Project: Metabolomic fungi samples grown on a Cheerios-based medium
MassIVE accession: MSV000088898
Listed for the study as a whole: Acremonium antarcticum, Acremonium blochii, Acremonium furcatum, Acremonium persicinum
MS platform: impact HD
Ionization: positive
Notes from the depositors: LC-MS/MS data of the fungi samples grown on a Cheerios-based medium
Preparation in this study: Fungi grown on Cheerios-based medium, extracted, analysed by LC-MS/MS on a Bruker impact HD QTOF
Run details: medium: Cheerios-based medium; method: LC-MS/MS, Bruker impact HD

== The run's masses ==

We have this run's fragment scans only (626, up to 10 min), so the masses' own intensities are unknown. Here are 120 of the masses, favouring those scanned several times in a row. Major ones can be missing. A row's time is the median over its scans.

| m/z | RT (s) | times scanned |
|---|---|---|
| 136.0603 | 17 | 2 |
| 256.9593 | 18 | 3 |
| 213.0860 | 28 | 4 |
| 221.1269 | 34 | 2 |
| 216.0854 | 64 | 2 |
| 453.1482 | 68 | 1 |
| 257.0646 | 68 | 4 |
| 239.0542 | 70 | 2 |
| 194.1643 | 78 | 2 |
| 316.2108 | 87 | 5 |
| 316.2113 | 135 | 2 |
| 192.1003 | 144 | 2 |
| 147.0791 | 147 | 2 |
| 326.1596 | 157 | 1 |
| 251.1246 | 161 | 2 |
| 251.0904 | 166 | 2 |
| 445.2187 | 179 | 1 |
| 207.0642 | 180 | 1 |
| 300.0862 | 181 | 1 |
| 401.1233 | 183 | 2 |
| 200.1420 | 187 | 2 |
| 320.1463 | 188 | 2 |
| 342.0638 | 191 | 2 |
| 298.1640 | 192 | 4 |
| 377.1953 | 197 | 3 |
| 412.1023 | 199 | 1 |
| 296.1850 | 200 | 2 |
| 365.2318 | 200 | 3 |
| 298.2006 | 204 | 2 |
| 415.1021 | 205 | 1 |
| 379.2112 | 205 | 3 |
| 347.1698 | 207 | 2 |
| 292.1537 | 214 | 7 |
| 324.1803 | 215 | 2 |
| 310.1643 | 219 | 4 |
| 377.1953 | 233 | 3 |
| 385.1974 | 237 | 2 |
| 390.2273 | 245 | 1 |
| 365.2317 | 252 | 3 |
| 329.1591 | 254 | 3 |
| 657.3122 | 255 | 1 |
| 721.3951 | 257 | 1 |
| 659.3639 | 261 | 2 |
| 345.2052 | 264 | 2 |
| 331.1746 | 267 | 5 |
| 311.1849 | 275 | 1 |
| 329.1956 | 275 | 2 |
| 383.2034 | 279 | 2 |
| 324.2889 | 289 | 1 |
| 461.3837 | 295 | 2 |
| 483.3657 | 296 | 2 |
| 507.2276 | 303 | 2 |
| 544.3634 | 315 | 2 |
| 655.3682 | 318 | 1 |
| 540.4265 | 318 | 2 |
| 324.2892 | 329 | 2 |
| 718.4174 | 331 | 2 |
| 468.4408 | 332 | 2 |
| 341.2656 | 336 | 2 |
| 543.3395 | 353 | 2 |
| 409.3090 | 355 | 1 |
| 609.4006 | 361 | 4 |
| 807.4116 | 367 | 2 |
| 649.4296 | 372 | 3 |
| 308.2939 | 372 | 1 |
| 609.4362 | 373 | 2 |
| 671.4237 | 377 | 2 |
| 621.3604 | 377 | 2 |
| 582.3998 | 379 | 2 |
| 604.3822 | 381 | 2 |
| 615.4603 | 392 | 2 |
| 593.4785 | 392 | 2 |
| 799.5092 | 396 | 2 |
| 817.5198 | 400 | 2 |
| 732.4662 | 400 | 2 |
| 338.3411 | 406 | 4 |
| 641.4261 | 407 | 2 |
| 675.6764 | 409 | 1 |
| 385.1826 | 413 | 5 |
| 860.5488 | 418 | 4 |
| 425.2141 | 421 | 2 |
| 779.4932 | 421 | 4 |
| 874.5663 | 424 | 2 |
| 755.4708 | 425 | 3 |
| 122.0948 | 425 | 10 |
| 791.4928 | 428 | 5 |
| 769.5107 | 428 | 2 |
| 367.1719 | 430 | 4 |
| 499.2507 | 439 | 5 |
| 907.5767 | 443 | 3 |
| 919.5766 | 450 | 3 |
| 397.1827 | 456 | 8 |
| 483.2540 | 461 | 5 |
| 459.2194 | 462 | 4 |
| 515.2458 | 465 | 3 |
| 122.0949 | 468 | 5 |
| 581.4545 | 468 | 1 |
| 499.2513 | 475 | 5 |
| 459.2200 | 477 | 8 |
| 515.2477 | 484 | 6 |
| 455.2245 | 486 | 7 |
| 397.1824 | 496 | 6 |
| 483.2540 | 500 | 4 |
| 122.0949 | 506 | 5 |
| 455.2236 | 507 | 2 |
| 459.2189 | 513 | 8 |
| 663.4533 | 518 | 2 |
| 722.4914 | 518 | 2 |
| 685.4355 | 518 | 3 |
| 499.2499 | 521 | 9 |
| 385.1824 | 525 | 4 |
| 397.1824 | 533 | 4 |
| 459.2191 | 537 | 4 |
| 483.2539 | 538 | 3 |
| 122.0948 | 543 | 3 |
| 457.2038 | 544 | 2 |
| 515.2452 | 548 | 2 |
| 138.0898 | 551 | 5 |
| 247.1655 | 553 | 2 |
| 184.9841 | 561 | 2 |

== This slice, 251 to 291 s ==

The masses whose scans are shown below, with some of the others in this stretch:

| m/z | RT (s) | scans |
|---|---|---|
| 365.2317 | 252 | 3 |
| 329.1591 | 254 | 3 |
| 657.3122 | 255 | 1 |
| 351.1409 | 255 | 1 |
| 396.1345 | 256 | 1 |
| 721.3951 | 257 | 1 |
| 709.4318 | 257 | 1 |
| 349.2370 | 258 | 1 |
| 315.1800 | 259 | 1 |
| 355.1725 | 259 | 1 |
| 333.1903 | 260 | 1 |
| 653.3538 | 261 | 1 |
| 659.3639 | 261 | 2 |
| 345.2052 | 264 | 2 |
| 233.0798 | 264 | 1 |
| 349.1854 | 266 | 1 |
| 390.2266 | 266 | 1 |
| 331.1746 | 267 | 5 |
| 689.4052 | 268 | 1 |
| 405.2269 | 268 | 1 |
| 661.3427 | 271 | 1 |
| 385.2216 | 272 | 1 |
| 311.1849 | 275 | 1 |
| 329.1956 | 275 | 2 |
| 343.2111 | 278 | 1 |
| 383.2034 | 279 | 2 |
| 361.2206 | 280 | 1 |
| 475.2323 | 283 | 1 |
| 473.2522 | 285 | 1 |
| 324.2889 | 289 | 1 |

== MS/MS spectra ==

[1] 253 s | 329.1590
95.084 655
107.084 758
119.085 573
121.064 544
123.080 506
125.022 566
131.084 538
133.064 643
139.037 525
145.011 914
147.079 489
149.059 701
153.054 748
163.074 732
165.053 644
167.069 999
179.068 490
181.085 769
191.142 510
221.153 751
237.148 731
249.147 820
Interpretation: Ion C16H25O7+, likely [M+H]+ of C16H24O7; structure open.
Peaks: m/z 191.142 C13H19O+ | m/z 181.085 C10H13O3+ | m/z 179.068 C10H11O3+ | m/z 167.069 C9H11O3+ | m/z 165.053 C9H9O3+ | m/z 163.074 C10H11O2+ | m/z 153.054 C8H9O3+ | m/z 149.059 C9H9O2+ | m/z 147.079 C10H11O+ | m/z 145.011 C5H5O5+ | m/z 139.037 C7H7O3+ | m/z 133.064 C9H9O+ | m/z 131.084 C10H11+ | m/z 125.022 C6H5O3+ | m/z 121.064 C8H9O+ | m/z 119.085 C9H11+ | m/z 107.084 C8H11+ | m/z 95.084 C7H11+
Chance of each structure for C16H24O7 [M+H]+: 7% 2-hydroxytrideca-4,11-diene-1,2,3-tricarboxylic acid, CC=CCCCCCC=CC(C(=O)O)C(O)(CC(=O)O)C(=O)O | 5% 4-dec-9-enyl-3-hydroxy-5-oxooxolane-2,3-dicarboxylic acid, C=CCCCCCCCCC1C(=O)OC(C(=O)O)C1(O)C(=O)O | 88% none of these

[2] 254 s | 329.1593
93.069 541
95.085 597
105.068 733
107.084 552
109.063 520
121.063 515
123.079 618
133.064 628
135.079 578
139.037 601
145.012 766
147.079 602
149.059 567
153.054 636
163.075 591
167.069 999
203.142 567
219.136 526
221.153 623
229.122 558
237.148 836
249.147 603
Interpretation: Ion formula probably C16H25O7+.
Peaks: m/z 249.147 C15H21O3+ (CH4O4 lost) | m/z 219.136 C14H19O2+ | m/z 167.069 C9H11O3+ | m/z 149.059 C9H9O2+ | m/z 147.079 C10H11O+ | m/z 145.012 C5H5O5+ | m/z 139.037 C7H7O3+ | m/z 135.079 C9H11O+ | m/z 133.064 C9H9O+ | m/z 121.063 C8H9O+ | m/z 109.063 C7H9O+ | m/z 107.084 C8H11+ | m/z 105.068 C8H9+ | m/z 95.085 C7H11+ | m/z 93.069 C7H9+

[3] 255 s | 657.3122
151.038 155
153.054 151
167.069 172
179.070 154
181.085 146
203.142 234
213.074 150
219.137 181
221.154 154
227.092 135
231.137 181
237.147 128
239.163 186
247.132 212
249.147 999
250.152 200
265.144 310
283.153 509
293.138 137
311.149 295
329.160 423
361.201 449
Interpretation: Comes out with scan 1, and together they fit one molecule, C16H24O7, as [M+H]+ there and [2M+H]+ here. Without that clue: Fragments with one fitting formula: 153.054 C8H9O3+.

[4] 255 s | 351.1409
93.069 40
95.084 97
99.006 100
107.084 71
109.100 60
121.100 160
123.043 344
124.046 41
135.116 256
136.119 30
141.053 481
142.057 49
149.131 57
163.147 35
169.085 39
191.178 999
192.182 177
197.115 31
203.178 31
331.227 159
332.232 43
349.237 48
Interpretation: Comes out with scan 1, and together they fit one molecule, C16H24O7, as [M+H]+ there and [M+Na]+ here. So this ion is probably C16H24NaO7+.
Peaks: m/z 149.131 C11H17+ | m/z 141.053 C7H9O3+ | m/z 135.116 C10H15+ | m/z 121.100 C9H13+ | m/z 109.100 C8H13+ | m/z 107.084 C8H11+ | m/z 99.006 C4H3O3+ | m/z 95.084 C7H11+

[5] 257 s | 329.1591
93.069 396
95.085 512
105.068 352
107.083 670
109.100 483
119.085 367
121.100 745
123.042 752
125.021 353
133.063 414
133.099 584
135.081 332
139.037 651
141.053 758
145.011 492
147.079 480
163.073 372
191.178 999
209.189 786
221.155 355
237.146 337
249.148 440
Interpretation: Ion C16H25O7+, likely [M+H]+ of C16H24O7; structure open.
Peaks: m/z 237.146 C14H21O3+ (C2H4O4 lost) | m/z 163.073 C10H11O2+ | m/z 147.079 C10H11O+ | m/z 145.011 C5H5O5+ | m/z 141.053 C7H9O3+ | m/z 139.037 C7H7O3+ | m/z 133.099 C10H13+ | m/z 133.063 C9H9O+ | m/z 125.021 C6H5O3+ | m/z 121.100 C9H13+ | m/z 119.085 C9H11+ | m/z 109.100 C8H13+ | m/z 105.068 C8H9+ | m/z 95.085 C7H11+ | m/z 93.069 C7H9+

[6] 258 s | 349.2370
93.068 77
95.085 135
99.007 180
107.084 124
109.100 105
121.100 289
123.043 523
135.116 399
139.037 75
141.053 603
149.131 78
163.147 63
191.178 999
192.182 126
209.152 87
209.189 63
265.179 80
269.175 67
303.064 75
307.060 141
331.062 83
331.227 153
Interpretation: The ion is C21H33O4+.
Peaks: m/z 209.152 C13H21O2+ | m/z 191.178 C14H23+ | m/z 163.147 C12H19+ | m/z 149.131 C11H17+ | m/z 141.053 C7H9O3+ | m/z 139.037 C7H7O3+ | m/z 135.116 C10H15+ | m/z 121.100 C9H13+ | m/z 109.100 C8H13+ | m/z 107.084 C8H11+ | m/z 99.007 C4H3O3+ | m/z 95.085 C7H11+ | m/z 93.068 C7H9+

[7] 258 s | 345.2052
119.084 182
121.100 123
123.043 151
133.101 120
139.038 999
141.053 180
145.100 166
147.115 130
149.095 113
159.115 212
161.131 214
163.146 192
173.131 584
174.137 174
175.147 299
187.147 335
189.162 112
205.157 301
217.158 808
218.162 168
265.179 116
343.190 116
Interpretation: Ion C21H29O4+, likely [M+H]+ of C21H28O4; structure open. Class: Naphthopyrans.
Peaks: m/z 205.157 C14H21O+ | m/z 189.162 C14H21+ | m/z 187.147 C14H19+ | m/z 175.147 C13H19+ | m/z 173.131 C13H17+ | m/z 163.146 C12H19+ | m/z 161.131 C12H17+ | m/z 159.115 C12H15+ | m/z 149.095 C10H13O+ | m/z 147.115 C11H15+ | m/z 145.100 C11H13+ | m/z 141.053 C7H9O3+ | m/z 139.038 C7H7O3+ | m/z 133.101 C10H13+ | m/z 121.100 C9H13+ | m/z 119.084 C9H11+
Chance of each structure for C21H28O4 [M+H]+: 28% CC1CC(=O)C2=C(O1)OC1(C)CCC3C(C)(C)C=CC(=O)C3(C)C1C2 | 7% CC1CC2=C(CC3C(C)(CCC4C(C)(C)C=CC(=O)C43C)O2)C(=O)O1 | 65% none of these

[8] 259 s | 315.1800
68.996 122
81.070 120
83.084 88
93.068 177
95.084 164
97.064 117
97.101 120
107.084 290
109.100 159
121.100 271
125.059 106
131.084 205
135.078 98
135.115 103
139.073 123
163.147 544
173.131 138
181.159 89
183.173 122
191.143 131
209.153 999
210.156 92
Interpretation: Ion C16H27O6+, likely [M+H]+ of C16H26O6; structure open.
Peaks: m/z 183.173 C12H23O+ | m/z 173.131 C13H17+ | m/z 163.147 C12H19+ | m/z 135.115 C10H15+ | m/z 135.078 C9H11O+ | m/z 131.084 C10H11+ | m/z 125.059 C7H9O2+ | m/z 121.100 C9H13+ | m/z 109.100 C8H13+ | m/z 107.084 C8H11+ | m/z 97.101 C7H13+ | m/z 97.064 C6H9O+ | m/z 95.084 C7H11+ | m/z 93.068 C7H9+ | m/z 83.084 C6H11+ | m/z 81.070 C6H9+ | m/z 68.996 C3HO2+

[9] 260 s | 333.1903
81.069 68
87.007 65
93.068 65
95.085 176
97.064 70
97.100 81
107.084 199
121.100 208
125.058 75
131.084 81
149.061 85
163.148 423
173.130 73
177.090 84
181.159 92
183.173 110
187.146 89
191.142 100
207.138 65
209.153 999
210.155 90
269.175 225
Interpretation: Ion C16H29O7+, likely [M+H]+ of C16H28O7; structure open.

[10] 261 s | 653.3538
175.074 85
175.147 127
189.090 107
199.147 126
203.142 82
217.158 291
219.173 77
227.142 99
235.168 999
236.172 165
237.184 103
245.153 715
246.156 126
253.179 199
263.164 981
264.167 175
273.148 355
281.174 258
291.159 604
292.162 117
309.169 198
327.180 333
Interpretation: No confident match or formula.

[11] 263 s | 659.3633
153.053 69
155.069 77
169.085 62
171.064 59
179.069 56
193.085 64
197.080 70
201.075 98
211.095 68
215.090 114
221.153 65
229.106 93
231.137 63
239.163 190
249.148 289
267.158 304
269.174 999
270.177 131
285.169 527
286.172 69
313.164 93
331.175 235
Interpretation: Fragments with one fitting formula: 169.085 C9H13O3+, 155.069 C8H11O3+, 153.053 C8H9O3+.

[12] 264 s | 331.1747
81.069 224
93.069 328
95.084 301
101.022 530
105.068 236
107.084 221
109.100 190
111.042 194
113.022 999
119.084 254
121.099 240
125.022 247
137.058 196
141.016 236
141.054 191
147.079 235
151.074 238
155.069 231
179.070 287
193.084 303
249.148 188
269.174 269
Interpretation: Ion formula probably C16H27O7+.
Peaks: m/z 179.070 C10H11O3+ | m/z 155.069 C8H11O3+ | m/z 151.074 C9H11O2+ | m/z 147.079 C10H11O+ | m/z 141.054 C7H9O3+ | m/z 141.016 C6H5O4+ | m/z 137.058 C8H9O2+ | m/z 125.022 C6H5O3+ | m/z 121.099 C9H13+ | m/z 119.084 C9H11+ | m/z 113.022 C5H5O3+ | m/z 111.042 C6H7O2+ | m/z 109.100 C8H13+ | m/z 107.084 C8H11+ | m/z 105.068 C8H9+ | m/z 101.022 C4H5O3+ | m/z 95.084 C7H11+ | m/z 93.069 C7H9+ | m/z 81.069 C6H9+

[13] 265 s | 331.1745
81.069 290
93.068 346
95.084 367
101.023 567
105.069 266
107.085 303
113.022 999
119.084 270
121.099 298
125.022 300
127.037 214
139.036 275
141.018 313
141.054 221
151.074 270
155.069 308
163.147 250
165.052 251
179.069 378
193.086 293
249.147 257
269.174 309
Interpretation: Ion formula probably C16H27O7+.
Peaks: m/z 249.147 C15H21O3+ | m/z 179.069 C10H11O3+ | m/z 165.052 C9H9O3+ | m/z 163.147 C12H19+ | m/z 155.069 C8H11O3+ | m/z 151.074 C9H11O2+ | m/z 141.054 C7H9O3+ | m/z 141.018 C6H5O4+ | m/z 127.037 C6H7O3+ | m/z 125.022 C6H5O3+ | m/z 119.084 C9H11+ | m/z 113.022 C5H5O3+ | m/z 107.085 C8H11+ | m/z 105.069 C8H9+ | m/z 101.023 C4H5O3+ | m/z 95.084 C7H11+ | m/z 93.068 C7H9+ | m/z 81.069 C6H9+

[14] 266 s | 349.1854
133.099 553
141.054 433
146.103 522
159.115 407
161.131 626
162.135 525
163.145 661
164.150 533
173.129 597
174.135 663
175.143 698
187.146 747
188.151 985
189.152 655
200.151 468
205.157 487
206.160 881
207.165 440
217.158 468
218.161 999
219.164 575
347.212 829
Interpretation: Fragments with one fitting formula: 161.131 C12H17+, 159.115 C12H15+, 141.054 C7H9O3+.

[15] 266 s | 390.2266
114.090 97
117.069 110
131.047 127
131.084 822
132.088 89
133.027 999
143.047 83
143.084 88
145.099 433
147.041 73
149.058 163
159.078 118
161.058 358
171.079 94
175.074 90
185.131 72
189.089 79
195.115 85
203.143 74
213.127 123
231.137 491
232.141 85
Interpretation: The ion is C22H32NO5+. Class: Naphthofurans.
Peaks: m/z 195.115 C15H15+ | m/z 189.089 C12H13O2+ | m/z 185.131 C14H17+ | m/z 175.074 C11H11O2+ | m/z 171.079 C12H11O+ | m/z 161.058 C10H9O2+ | m/z 159.078 C11H11O+ | m/z 149.058 C9H9O2+ | m/z 145.099 C11H13+ | m/z 143.084 C11H11+ | m/z 143.047 C10H7O+ | m/z 133.027 C8H5O2+ | m/z 131.084 C10H11+ | m/z 117.069 C9H9+ | m/z 114.090 C6H12NO+

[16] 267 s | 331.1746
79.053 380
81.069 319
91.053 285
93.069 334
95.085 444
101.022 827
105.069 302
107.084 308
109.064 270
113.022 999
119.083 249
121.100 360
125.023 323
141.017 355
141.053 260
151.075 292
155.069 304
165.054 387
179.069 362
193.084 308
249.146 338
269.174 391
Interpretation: Ion formula probably C16H27O7+.
Peaks: m/z 249.146 C15H21O3+ | m/z 179.069 C10H11O3+ | m/z 165.054 C9H9O3+ | m/z 155.069 C8H11O3+ | m/z 151.075 C9H11O2+ | m/z 141.053 C7H9O3+ | m/z 141.017 C6H5O4+ | m/z 125.023 C6H5O3+ | m/z 121.100 C9H13+ | m/z 113.022 C5H5O3+ | m/z 109.064 C7H9O+ | m/z 107.084 C8H11+ | m/z 105.069 C8H9+ | m/z 101.022 C4H5O3+ | m/z 95.085 C7H11+ | m/z 93.069 C7H9+ | m/z 91.053 C7H7+ | m/z 81.069 C6H9+ | m/z 79.053 C6H7+

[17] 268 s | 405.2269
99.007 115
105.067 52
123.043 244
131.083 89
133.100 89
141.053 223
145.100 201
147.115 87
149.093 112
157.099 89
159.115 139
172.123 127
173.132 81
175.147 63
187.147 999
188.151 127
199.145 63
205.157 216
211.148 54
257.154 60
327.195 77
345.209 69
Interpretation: Ion C23H33O6+, likely [M+H]+ of C23H32O6; structure open. Class: Naphthopyrans.
Peaks: m/z 205.157 C14H21O+ | m/z 199.145 C15H19+ | m/z 187.147 C14H19+ | m/z 175.147 C13H19+ | m/z 173.132 C13H17+ | m/z 172.123 C13H16+• | m/z 159.115 C12H15+ | m/z 157.099 C12H13+ | m/z 147.115 C11H15+ | m/z 145.100 C11H13+ | m/z 141.053 C7H9O3+ | m/z 133.100 C10H13+ | m/z 99.007 C4H3O3+
Chance of each structure for C23H32O6 [M+H]+: 43% CC(=O)OC1CC(=O)C2(C)C3CC4=C(OC(C)CC4=O)OC3(C)CCC2C1(C)C | 57% none of these

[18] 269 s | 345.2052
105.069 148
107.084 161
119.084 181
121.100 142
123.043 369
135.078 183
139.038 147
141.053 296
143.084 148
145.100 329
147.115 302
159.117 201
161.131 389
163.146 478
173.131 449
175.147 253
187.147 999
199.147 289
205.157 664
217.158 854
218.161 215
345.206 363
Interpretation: The ion is C21H29O4+. Class: Naphthopyrans.
Peaks: m/z 345.206 C21H29O4+ precursor | m/z 205.157 C14H21O+ | m/z 187.147 C14H19+ | m/z 175.147 C13H19+ | m/z 173.131 C13H17+ | m/z 163.146 C12H19+ | m/z 161.131 C12H17+ | m/z 147.115 C11H15+ | m/z 145.100 C11H13+ | m/z 143.084 C11H11+ | m/z 141.053 C7H9O3+ | m/z 139.038 C7H7O3+ | m/z 135.078 C9H11O+ | m/z 121.100 C9H13+ | m/z 119.084 C9H11+ | m/z 107.084 C8H11+ | m/z 105.069 C8H9+

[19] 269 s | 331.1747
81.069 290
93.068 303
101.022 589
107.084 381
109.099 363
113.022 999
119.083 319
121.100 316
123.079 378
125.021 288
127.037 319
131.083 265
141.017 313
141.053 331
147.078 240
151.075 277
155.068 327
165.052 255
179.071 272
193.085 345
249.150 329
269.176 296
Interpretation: Ion formula probably C16H27O7+. This spectrum alone may not be enough to confirm it.
Peaks: m/z 155.068 C8H11O3+ | m/z 151.075 C9H11O2+ | m/z 147.078 C10H11O+ | m/z 141.053 C7H9O3+ | m/z 141.017 C6H5O4+ | m/z 131.083 C10H11+ | m/z 127.037 C6H7O3+ | m/z 125.021 C6H5O3+ | m/z 121.100 C9H13+ | m/z 113.022 C5H5O3+ | m/z 107.084 C8H11+ | m/z 101.022 C4H5O3+ | m/z 93.068 C7H9+ | m/z 81.069 C6H9+

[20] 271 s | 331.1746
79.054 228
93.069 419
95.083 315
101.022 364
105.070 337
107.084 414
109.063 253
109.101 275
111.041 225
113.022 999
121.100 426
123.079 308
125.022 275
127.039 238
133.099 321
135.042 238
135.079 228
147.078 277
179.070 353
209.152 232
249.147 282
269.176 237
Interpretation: Ion formula probably C16H27O7+.
Peaks: m/z 209.152 C13H21O2+ | m/z 135.079 C9H11O+ | m/z 135.042 C8H7O2+ | m/z 133.099 C10H13+ | m/z 127.039 C6H7O3+ | m/z 125.022 C6H5O3+ | m/z 121.100 C9H13+ | m/z 113.022 C5H5O3+ | m/z 109.063 C7H9O+ | m/z 107.084 C8H11+ | m/z 105.070 C8H9+ | m/z 101.022 C4H5O3+ | m/z 93.069 C7H9+ | m/z 79.054 C6H7+

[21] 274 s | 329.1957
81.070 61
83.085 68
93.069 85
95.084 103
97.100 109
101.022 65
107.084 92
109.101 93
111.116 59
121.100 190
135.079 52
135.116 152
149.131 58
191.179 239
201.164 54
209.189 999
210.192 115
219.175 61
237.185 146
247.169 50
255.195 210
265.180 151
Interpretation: [M+H]+ of C17H28O6: CCCCCCCCCCC(C(=O)O)C1(C(=O)O)CCC(=O)O1, or an isomer much like it.

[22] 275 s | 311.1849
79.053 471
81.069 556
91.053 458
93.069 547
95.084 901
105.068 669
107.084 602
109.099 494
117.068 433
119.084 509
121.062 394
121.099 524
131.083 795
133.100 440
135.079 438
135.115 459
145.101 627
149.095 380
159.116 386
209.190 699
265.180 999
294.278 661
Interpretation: The ion is C17H27O5+. Another ion of the same compound would help confirm this.
Peaks: m/z 159.116 C12H15+ | m/z 149.095 C10H13O+ | m/z 135.115 C10H15+ | m/z 135.079 C9H11O+ | m/z 133.100 C10H13+ | m/z 131.083 C10H11+ | m/z 119.084 C9H11+ | m/z 117.068 C9H9+ | m/z 109.099 C8H13+ | m/z 107.084 C8H11+ | m/z 95.084 C7H11+ | m/z 93.069 C7H9+ | m/z 91.053 C7H7+ | m/z 81.069 C6H9+ | m/z 79.053 C6H7+

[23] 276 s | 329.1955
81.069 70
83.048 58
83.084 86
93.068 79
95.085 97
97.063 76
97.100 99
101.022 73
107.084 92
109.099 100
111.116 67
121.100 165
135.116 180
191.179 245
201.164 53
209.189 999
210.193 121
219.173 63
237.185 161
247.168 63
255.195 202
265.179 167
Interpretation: [M+H]+ of C17H28O6: CCCCCCCCCCC(C(=O)O)C1(C(=O)O)CCC(=O)O1, or an isomer much like it.

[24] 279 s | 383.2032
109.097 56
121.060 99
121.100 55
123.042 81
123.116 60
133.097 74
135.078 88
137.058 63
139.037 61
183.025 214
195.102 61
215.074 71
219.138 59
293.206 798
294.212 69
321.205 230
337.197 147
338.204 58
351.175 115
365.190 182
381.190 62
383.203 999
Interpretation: Precursor loses H2O to 365.190, CH4O to 351.175. Fragments with one fitting formula: 123.116 C9H15+, 121.100 C9H13+.

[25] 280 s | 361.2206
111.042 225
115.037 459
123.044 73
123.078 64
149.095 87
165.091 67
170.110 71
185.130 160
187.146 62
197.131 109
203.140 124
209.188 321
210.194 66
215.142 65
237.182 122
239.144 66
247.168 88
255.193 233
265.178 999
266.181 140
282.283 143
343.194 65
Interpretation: Tentatively CCCCCCCCCCC(C(=O)O)C(O)(CCC(=O)OC)C(=O)O or a related isomer (C18H32O7, [M+H]+). Class: Carboxylic acids and derivatives.
Peaks: m/z 265.178 C16H25O3+ | m/z 255.193 C15H27O3+ | m/z 237.182 C15H25O2+ | m/z 209.188 C14H25O+ | m/z 197.131 C15H17+ | m/z 187.146 C14H19+ | m/z 185.130 C14H17+ | m/z 149.095 C10H13O+ | m/z 115.037 C5H7O3+ | m/z 111.042 C6H7O2+

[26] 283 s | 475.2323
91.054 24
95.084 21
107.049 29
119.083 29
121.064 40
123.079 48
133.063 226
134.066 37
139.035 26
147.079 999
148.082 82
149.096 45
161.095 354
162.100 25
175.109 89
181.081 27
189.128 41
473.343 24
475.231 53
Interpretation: Ion formula probably C26H35O8+.
Peaks: m/z 475.231 C26H35O8+ precursor | m/z 175.109 C12H15O+ | m/z 161.095 C11H13O+ | m/z 147.079 C10H11O+ | m/z 133.063 C9H9O+

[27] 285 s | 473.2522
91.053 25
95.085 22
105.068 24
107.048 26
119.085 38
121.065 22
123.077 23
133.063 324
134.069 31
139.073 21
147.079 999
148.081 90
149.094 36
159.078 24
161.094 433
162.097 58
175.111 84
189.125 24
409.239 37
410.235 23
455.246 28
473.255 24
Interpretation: The ion is C27H37O7+.
Peaks: m/z 175.111 C12H15O+ | m/z 161.094 C11H13O+ | m/z 147.079 C10H11O+ | m/z 133.063 C9H9O+
Chance of each structure for C27H36O7 [M+H]+: 22% CCCC1OC2CC3C4CCC5=CC(=O)C=CC5(C)C4C(O)CC3(C)C2(C(=O)COC(C)=O)O1 | 78% none of these

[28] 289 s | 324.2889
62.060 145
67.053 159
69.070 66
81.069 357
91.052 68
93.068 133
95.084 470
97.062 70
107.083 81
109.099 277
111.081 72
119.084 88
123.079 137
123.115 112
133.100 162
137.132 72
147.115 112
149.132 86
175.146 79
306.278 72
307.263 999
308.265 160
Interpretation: Fragments with one fitting formula: 137.132 C10H17+, 119.084 C9H11+, 95.084 C7H11+, 81.069 C6H9+, 62.060 C2H8NO+.

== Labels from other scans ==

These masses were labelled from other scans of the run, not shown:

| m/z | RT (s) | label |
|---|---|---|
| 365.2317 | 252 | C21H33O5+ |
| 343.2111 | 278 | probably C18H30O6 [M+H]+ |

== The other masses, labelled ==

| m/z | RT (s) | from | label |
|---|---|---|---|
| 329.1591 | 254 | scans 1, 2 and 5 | probably C16H24O7 [M+H]+ |
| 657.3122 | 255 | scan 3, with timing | probably [2M+H]+ of the molecule that gives 329.1591 (C16H24O7) |
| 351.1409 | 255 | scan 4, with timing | probably [M+Na]+ of the molecule that gives 329.1591 (C16H24O7) |
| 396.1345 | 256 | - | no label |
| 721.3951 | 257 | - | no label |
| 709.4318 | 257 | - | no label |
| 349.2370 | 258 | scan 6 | C21H33O4+ |
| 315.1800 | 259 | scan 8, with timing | probably [M+H-H2O]+ of the molecule that gives 333.1903 (C16H28O7) |
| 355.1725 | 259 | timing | probably [M+Na]+ of the molecule that gives 333.1903 (C16H28O7) |
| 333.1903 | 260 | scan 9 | probably C16H28O7 [M+H]+ |
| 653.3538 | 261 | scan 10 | no label |
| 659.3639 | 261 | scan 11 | no label |
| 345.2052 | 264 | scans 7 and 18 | probably C21H28O4 [M+H]+ |
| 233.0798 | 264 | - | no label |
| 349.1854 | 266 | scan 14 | no label |
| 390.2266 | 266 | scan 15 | C22H32NO5+ |
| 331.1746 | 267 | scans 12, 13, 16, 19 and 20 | tentatively C16H27O7+ |
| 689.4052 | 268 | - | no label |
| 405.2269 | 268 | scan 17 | probably C23H32O6 [M+H]+ |
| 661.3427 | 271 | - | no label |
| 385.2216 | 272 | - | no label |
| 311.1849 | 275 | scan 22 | probably C17H27O5+ |
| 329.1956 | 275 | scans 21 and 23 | likely CCCCCCCCCCC(C(=O)O)C1(C(=O)O)CCC(=O)O1 or an isomer, C17H28O6 [M+H]+ |
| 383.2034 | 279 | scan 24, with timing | probably [M+Na]+ of the molecule that gives 361.2206 (tentatively CCCCCCCCCCC(C(=O)O)C(O)(CCC(=O)OC)C(=O)O or an isomer) |
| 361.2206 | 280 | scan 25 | tentatively CCCCCCCCCCC(C(=O)O)C(O)(CCC(=O)OC)C(=O)O or an isomer, C18H32O7 [M+H]+ |
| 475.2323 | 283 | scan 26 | tentatively C26H35O8+ |
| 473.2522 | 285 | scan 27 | C27H37O7+ |
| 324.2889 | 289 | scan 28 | no label |

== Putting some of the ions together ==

- At 254 s, 3 masses probably come from one molecule, C16H24O7: 329.1591 [M+H]+, 351.1409 [M+Na]+ and 657.3122 [2M+H]+.
- At 260 s, 3 masses probably come from one molecule, C16H28O7: 333.1903 [M+H]+, 355.1725 [M+Na]+ and 315.1800 [M+H-H2O]+.
- At 280 s, 2 masses probably come from one molecule, tentatively CCCCCCCCCCC(C(=O)O)C(O)(CCC(=O)OC)C(=O)O or an isomer (C18H32O7): 361.2206 [M+H]+ and 383.2034 [M+Na]+.